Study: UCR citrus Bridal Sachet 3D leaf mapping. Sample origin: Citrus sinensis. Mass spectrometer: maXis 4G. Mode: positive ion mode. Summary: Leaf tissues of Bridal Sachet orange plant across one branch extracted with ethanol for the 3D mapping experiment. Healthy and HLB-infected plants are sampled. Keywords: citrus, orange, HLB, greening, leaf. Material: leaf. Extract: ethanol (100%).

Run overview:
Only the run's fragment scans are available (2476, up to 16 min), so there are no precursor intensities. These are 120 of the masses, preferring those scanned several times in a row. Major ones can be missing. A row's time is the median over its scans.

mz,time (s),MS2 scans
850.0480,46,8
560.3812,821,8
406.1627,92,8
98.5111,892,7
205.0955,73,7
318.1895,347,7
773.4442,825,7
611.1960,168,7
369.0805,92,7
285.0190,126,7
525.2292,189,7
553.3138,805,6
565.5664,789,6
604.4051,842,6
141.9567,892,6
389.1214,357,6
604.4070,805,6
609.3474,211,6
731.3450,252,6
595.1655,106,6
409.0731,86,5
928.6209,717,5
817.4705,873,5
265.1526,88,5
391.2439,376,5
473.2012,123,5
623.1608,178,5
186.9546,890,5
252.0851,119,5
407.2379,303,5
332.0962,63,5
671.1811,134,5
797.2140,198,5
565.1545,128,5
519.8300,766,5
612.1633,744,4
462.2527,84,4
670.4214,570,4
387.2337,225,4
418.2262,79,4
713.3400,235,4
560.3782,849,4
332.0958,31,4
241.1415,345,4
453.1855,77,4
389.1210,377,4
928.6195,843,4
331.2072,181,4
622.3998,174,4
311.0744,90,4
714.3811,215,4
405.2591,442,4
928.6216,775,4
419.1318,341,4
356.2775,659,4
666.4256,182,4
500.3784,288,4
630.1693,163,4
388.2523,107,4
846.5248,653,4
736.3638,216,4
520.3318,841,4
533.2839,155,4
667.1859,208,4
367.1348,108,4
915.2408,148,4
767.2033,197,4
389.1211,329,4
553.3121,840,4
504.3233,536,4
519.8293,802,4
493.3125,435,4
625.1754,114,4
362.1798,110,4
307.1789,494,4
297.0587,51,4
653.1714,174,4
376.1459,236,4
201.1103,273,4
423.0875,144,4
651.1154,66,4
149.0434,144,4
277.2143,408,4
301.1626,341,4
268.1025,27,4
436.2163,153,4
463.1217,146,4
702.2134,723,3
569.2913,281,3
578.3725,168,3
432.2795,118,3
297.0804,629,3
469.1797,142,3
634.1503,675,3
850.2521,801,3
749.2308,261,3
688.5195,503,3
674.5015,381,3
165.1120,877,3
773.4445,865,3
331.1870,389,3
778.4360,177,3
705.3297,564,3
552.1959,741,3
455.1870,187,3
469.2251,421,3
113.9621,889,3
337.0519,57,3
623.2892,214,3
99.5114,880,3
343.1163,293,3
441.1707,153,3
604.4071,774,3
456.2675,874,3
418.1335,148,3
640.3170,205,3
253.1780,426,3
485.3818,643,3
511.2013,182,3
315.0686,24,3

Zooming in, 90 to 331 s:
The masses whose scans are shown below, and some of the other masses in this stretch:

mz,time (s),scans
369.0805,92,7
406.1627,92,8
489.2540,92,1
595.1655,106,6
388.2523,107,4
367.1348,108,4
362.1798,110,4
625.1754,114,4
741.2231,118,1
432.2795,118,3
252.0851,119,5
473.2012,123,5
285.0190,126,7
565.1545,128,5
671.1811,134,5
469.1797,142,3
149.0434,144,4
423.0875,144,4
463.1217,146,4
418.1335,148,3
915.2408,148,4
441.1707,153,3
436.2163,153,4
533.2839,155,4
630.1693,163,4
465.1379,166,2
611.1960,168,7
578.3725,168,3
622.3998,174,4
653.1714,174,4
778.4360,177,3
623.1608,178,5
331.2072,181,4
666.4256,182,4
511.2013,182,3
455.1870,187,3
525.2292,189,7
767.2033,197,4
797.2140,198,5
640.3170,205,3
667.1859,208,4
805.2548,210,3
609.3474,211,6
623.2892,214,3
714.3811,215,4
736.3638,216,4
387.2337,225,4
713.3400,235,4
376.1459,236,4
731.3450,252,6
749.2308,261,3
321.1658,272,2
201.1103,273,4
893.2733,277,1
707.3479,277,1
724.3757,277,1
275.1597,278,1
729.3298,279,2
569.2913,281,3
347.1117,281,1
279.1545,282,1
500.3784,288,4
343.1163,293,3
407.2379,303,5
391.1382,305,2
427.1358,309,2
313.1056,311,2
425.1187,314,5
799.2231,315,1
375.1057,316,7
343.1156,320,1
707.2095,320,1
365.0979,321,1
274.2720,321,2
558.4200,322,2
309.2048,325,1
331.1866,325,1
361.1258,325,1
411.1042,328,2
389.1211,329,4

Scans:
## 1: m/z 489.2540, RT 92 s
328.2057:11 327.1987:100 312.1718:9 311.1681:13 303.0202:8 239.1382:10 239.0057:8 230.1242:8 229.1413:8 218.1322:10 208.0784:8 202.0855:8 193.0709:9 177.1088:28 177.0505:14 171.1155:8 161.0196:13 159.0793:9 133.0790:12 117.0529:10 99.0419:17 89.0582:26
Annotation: The ion is C20H41O13+. Another ion of the same compound would help confirm this. (p = 0.92)

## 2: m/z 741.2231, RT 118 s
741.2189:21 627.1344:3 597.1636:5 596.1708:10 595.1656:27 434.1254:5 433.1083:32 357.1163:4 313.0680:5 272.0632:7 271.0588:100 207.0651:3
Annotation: Assigned ions: 597.1636 C23H33O18+, 595.1656 C27H31O15+, 433.1083 C21H21O10+, 271.0588 C15H11O5+. The ion is C33H41O19+. (p = 0.99)

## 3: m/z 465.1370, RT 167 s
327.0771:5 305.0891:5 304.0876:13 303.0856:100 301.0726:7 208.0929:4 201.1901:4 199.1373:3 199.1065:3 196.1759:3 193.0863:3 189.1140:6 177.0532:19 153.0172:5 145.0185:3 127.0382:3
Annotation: Fragments: 303.0856 C16H15O6+, 301.0726 C9H17O11+, 177.0532 C10H9O3+, 153.0172 C7H5O4+. The ion is C22H25O11+. May be an in-source fragment. (p = 0.92)

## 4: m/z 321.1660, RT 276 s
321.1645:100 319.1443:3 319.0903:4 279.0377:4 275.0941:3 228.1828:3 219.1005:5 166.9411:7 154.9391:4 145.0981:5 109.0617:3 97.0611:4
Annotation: Best ion formula, uncertain: C16H26NaO5+. Another ion of the same compound would help confirm this.

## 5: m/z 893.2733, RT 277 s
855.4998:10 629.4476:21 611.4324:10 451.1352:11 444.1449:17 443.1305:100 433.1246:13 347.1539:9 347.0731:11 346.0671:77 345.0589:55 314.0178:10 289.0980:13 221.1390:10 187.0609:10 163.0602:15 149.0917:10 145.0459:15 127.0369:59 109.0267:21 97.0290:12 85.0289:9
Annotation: By mass alone: 97.0290 C5H5O2+, 85.0289 C4H5O2+.

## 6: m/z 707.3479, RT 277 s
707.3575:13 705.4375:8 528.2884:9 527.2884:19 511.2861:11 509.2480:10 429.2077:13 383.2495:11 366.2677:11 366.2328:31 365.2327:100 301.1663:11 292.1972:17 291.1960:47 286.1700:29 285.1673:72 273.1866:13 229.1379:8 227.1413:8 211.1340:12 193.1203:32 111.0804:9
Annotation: Best ion formula, uncertain: C33H55O16+. This scan alone may not settle the call. (p = 0.69)

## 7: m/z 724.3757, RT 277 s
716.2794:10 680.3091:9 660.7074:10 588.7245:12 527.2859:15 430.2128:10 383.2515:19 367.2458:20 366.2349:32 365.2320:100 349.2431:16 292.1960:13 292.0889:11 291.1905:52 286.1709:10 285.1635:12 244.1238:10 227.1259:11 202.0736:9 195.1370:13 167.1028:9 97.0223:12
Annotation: Best ion formula, uncertain: C33H58NO16+. Another ion of the same compound would help confirm this. (p = 0.66)

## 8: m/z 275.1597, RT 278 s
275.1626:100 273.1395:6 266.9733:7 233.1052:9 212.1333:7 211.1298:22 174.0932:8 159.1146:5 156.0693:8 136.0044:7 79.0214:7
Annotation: The ion is C15H24NaO3+. Another ion of the same compound would help confirm this.

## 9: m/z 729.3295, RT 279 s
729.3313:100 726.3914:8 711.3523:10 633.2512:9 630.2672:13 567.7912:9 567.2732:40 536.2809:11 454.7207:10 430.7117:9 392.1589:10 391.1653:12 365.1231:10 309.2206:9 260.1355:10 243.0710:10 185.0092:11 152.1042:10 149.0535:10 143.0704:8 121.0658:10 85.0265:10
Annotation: Best ion formula, uncertain: C33H54NaO16+. Another ion of the same compound would help confirm this. (p = 0.67)

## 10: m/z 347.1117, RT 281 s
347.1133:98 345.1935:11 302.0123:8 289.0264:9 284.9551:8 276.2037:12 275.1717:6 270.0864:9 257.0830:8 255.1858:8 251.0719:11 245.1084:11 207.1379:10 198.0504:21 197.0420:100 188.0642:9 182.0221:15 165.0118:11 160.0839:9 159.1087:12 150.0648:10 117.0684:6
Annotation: Best ion formula, uncertain: C18H19O7+. This scan alone may not settle the call. (p = 0.81).
Candidates for C18H18O7 [M+H]+, with the chance of each: COc1ccc(C2CC(=O)c3c(cc(OC)c(O)c3OC)O2)cc1O (0.14) | 5,2'-Dihydroxy-6,7,6'-trimethoxyflavanone, COc1cc2c(c(O)c1OC)C(=O)CC(c1c(O)cccc1OC)O2 (0.06) | 3',5-Dihydroxy-4',6,7-trimethoxyflavanone, COc1ccc(C2CC(=O)c3c(cc(OC)c(OC)c3O)O2)cc1O (0.05) | Agestricin D, COc1cc(C2CC(=O)c3c(cc(OC)c(O)c3OC)O2)ccc1O (0.03) | none of these (0.72)

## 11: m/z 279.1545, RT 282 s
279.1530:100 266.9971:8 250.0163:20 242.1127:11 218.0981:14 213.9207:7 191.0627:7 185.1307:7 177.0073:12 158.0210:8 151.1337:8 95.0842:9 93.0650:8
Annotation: Best ion formula, uncertain: C14H24NaO4+. Another ion of the same compound would help confirm this.

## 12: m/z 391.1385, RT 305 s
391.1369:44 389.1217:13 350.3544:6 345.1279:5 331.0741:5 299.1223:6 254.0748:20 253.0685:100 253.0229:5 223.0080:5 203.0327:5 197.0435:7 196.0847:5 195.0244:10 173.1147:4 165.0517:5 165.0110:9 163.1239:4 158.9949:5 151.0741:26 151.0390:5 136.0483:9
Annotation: Assigned ions: 345.1279 C19H21O6+, 253.0685 C12H13O6+, 203.0327 C11H7O4+, 197.0435 C9H9O5+, 151.0741 C9H11O2+, 151.0390 C8H7O3+. Best ion formula, uncertain: C20H23O8+. (p = 0.68)

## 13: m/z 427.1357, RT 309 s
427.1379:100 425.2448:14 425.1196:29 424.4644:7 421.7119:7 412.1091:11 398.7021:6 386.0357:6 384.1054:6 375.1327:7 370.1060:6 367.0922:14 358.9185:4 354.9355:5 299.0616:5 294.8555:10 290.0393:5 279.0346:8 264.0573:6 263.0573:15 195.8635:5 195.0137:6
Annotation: Best ion formula, uncertain: C21H24NaO8+. This scan alone may not settle the call.

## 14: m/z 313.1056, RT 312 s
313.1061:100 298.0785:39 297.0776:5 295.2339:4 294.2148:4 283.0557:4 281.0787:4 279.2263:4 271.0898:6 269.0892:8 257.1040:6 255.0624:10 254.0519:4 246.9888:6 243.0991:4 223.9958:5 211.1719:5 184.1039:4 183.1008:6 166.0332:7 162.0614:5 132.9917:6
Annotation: Fragment formulas: 283.0557 C16H11O5+, 281.0787 C17H13O4+, 255.0624 C15H11O4+, 243.0991 C15H15O3+. Best ion formula, uncertain: C18H17O5+.

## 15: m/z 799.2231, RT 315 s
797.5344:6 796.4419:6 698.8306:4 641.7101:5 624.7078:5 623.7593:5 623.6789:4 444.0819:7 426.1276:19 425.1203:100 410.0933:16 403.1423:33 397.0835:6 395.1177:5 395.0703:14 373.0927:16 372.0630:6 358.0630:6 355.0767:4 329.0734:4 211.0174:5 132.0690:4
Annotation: Best ion formula, uncertain: C40H40NaO16+. This scan alone may not settle the call. (p = 0.88)

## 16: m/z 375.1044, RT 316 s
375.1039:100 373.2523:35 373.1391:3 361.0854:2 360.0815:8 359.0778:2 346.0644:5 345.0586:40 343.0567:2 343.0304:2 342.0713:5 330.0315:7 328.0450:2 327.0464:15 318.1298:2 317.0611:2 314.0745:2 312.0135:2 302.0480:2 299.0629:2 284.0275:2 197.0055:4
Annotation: Ion C19H19O8+, likely [M+H]+ of C19H18O8; structure open. (p = 0.84) Likely class: Flavonoids. This scan alone may not settle the call.

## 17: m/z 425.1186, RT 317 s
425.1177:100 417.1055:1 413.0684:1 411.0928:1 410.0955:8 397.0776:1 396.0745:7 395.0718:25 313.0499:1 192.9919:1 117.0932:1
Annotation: Ion C21H22NaO8+, likely [M+Na]+ of C21H22O8; structure open. (p = 0.80) Likely class: Flavonoids. This scan alone may not settle the call.

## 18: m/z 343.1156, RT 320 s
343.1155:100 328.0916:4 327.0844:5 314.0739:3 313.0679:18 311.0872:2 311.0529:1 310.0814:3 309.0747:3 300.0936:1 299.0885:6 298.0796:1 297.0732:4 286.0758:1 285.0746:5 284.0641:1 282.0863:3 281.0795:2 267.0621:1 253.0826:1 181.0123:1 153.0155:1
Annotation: Peaks explained: 327.0844 C18H15O6+, 313.0679 C17H13O6+, 309.0747 C18H13O5+, 299.0885 C17H15O5+, 297.0732 C17H13O5+, 285.0746 C16H13O5+. Level 2: Scutellarein tetramethyl ether | C19H18O6 | [M+H]+ | c1cc(-c2cc(=O)c3c(OC)c(OC)c(OC)cc3o2)ccc1OC. (Phenylpropanoids and polyketides / Flavonoids)

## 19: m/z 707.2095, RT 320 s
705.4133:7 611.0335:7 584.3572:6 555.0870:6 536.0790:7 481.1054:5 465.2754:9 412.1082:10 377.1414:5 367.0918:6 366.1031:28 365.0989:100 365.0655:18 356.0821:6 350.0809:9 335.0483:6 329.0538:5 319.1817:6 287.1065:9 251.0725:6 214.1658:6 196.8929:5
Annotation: Comes out with scan 18, and together they fit one molecule, C19H18O6, as [M+H]+ there and [2M+Na]+ here. Without that clue: Tentatively 6-Demethoxytangeretin, COc1ccc(-c2cc(=O)c3c(OC)cc(OC)c(OC)c3o2)cc1 or a related isomer (C19H18O6, [2M+Na]+). Another ion of the same compound would help confirm this. (p = 0.52)

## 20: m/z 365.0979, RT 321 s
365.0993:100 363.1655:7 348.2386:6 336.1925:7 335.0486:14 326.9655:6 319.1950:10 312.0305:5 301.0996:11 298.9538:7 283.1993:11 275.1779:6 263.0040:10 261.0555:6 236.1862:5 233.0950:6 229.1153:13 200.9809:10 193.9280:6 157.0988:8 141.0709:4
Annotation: Comes out with scan 18, and together they fit one molecule, C19H18O6, as [M+H]+ there and [M+Na]+ here. The ion is then C19H18NaO6+.

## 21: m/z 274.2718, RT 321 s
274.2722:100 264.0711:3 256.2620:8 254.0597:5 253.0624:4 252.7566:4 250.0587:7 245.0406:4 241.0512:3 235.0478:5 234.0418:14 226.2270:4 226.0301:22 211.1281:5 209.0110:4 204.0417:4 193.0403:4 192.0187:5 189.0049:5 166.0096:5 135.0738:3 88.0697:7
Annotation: Best ion formula, uncertain: C16H36NO2+. This scan alone may not settle the call.

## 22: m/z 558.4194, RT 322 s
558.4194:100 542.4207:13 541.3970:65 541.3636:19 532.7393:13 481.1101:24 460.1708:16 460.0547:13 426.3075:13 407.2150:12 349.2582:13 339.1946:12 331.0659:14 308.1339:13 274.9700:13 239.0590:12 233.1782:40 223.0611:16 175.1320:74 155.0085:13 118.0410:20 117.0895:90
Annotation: The ion is C27H60NO10+. Another ion of the same compound would help confirm this.

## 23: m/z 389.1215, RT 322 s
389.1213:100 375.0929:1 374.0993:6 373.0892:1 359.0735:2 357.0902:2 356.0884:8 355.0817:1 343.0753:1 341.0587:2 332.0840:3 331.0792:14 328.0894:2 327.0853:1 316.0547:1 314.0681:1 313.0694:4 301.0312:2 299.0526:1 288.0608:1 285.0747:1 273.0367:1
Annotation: Peaks explained: 359.0735 C18H15O8+, 355.0817 C19H15O7+, 331.0792 C17H15O7+, 313.0694 C17H13O6+, 301.0312 C15H9O7+, 273.0367 C14H9O6+. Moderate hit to Artemetin, COc1ccc(-c2oc3cc(OC)c(OC)c(O)c3c(=O)c2OC)cc1OC; C20H20O8 as [M+H]+. The formula is firmer than the structure. Compound class: Phenylpropanoids and polyketides / Flavonoids.

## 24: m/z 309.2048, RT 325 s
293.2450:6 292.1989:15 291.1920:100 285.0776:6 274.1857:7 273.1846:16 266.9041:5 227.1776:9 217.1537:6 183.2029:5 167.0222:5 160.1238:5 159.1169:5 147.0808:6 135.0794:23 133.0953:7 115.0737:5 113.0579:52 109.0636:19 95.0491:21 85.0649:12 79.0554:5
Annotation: Assigned product ions: 291.1920 C18H27O3+, 135.0794 C9H11O+, 113.0579 C6H9O2+. Best ion formula, uncertain: C18H29O4+. (p = 0.83)

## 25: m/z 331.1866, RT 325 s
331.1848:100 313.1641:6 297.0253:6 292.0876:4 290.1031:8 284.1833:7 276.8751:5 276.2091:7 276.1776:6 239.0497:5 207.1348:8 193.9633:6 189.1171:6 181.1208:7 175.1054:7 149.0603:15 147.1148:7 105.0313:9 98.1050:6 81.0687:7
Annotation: The ion is C18H28NaO4+. Another ion of the same compound would help confirm this.

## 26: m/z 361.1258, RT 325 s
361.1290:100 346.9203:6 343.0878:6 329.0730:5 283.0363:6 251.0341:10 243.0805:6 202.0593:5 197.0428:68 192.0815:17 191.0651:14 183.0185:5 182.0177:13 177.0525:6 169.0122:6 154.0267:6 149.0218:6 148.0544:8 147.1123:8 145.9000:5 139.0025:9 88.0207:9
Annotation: Assigned product ions: 197.0428 C9H9O5+, 169.0122 C7H5O5+, 149.0218 C8H5O3+. Best ion formula, uncertain: C19H21O7+.

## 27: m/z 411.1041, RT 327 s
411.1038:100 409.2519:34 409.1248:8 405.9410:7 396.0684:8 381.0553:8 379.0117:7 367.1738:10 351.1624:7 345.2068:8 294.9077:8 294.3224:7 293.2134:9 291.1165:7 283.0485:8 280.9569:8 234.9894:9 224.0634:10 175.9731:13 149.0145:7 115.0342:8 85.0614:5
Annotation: Comes out with scan 23, and together they fit one molecule, C20H20O8, as [M+H]+ there and [M+Na]+ here. That would make the ion C20H20NaO8+.

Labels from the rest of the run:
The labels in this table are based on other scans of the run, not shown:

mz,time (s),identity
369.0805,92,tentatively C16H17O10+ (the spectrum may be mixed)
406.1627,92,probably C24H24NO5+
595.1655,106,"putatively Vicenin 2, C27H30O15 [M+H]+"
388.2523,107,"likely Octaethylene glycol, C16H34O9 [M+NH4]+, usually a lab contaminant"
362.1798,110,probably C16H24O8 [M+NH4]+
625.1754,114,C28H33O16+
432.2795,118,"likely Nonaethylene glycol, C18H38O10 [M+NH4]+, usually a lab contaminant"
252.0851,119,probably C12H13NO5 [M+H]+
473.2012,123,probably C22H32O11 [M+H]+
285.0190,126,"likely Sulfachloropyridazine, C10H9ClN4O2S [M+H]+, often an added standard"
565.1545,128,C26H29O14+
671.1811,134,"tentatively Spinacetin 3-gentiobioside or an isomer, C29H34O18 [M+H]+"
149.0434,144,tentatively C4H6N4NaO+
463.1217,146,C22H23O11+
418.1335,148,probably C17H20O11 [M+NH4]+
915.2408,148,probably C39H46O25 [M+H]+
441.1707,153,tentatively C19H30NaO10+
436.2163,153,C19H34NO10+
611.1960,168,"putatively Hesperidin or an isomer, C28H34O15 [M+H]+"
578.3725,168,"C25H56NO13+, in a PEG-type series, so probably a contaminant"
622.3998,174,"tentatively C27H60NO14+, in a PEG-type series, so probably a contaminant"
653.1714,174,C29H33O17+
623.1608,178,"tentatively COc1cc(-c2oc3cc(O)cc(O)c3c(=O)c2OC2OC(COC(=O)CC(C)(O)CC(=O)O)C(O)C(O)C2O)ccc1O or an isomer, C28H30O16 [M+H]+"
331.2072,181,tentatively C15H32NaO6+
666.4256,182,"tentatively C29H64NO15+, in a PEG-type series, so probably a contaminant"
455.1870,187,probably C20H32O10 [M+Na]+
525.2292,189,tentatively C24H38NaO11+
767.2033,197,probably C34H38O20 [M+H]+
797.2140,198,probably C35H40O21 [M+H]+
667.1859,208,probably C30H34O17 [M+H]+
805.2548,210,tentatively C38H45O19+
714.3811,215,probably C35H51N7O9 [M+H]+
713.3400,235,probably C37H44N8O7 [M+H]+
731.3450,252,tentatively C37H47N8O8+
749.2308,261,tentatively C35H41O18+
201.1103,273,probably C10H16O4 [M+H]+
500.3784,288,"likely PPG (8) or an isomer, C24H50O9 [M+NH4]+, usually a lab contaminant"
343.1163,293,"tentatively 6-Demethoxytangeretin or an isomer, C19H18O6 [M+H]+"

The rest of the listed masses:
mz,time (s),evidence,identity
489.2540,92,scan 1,probably C20H41O13+
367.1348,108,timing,probably [M+Na]+ of the molecule that gives 362.1798 (C16H24O8)
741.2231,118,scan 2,C33H41O19+
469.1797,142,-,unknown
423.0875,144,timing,probably [M+Na]+ of the molecule that gives 418.1335 (C17H20O11)
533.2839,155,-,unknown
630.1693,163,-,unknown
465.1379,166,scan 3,C22H25O11+
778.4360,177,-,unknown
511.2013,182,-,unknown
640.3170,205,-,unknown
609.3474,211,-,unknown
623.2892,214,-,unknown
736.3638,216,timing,probably [M+Na]+ of the molecule that gives 714.3811 (C35H51N7O9)
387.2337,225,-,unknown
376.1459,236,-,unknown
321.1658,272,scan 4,tentatively C16H26NaO5+
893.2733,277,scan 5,unknown
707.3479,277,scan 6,tentatively C33H55O16+
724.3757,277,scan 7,tentatively C33H58NO16+
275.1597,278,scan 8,probably C15H24NaO3+
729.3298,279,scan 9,tentatively C33H54NaO16+
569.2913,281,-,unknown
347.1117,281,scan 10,tentatively C18H19O7+
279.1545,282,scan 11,tentatively C14H24NaO4+
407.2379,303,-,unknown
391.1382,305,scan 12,tentatively C20H23O8+
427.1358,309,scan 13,tentatively C21H24NaO8+
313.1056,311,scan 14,tentatively C18H17O5+
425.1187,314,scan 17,probably C21H22O8 [M+Na]+
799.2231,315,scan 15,tentatively C40H40NaO16+
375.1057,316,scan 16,probably C19H18O8 [M+H]+
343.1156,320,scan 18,"putatively Scutellarein tetramethyl ether, C19H18O6 [M+H]+"
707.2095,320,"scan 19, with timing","tentatively 6-Demethoxytangeretin or an isomer, C19H18O6 [2M+Na]+, though it may just be [2M+Na]+ of the molecule that gives 343.1156 (putatively Scutellarein tetramethyl ether)"
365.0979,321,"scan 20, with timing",probably [M+Na]+ of the molecule that gives 343.1156 (putatively Scutellarein tetramethyl ether)
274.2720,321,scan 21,tentatively C16H36NO2+
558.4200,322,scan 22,probably C27H60NO10+
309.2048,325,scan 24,tentatively C18H29O4+
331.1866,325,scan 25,probably C18H28NaO4+
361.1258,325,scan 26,tentatively C19H21O7+
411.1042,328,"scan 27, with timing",probably [M+Na]+ of the molecule that gives 389.1211 (tentatively Artemetin or an isomer)
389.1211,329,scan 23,"tentatively Artemetin or an isomer, C20H20O8 [M+H]+"

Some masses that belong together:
- At 110 s, 2 masses probably come from one molecule, C16H24O8: 362.1798 [M+NH4]+ and 367.1348 [M+Na]+.
- At 148 s, 2 masses probably come from one molecule, C17H20O11: 418.1335 [M+NH4]+ and 423.0875 [M+Na]+.
- At 215 s, 2 masses probably come from one molecule, C35H51N7O9: 714.3811 [M+H]+ and 736.3638 [M+Na]+.
- At 320 s, 2 masses probably come from one molecule, putatively Scutellarein tetramethyl ether (C19H18O6): 343.1156 [M+H]+ and 365.0979 [M+Na]+.
- At 329 s, 2 masses probably come from one molecule, tentatively Artemetin or an isomer (C20H20O8): 389.1211 [M+H]+ and 411.1042 [M+Na]+.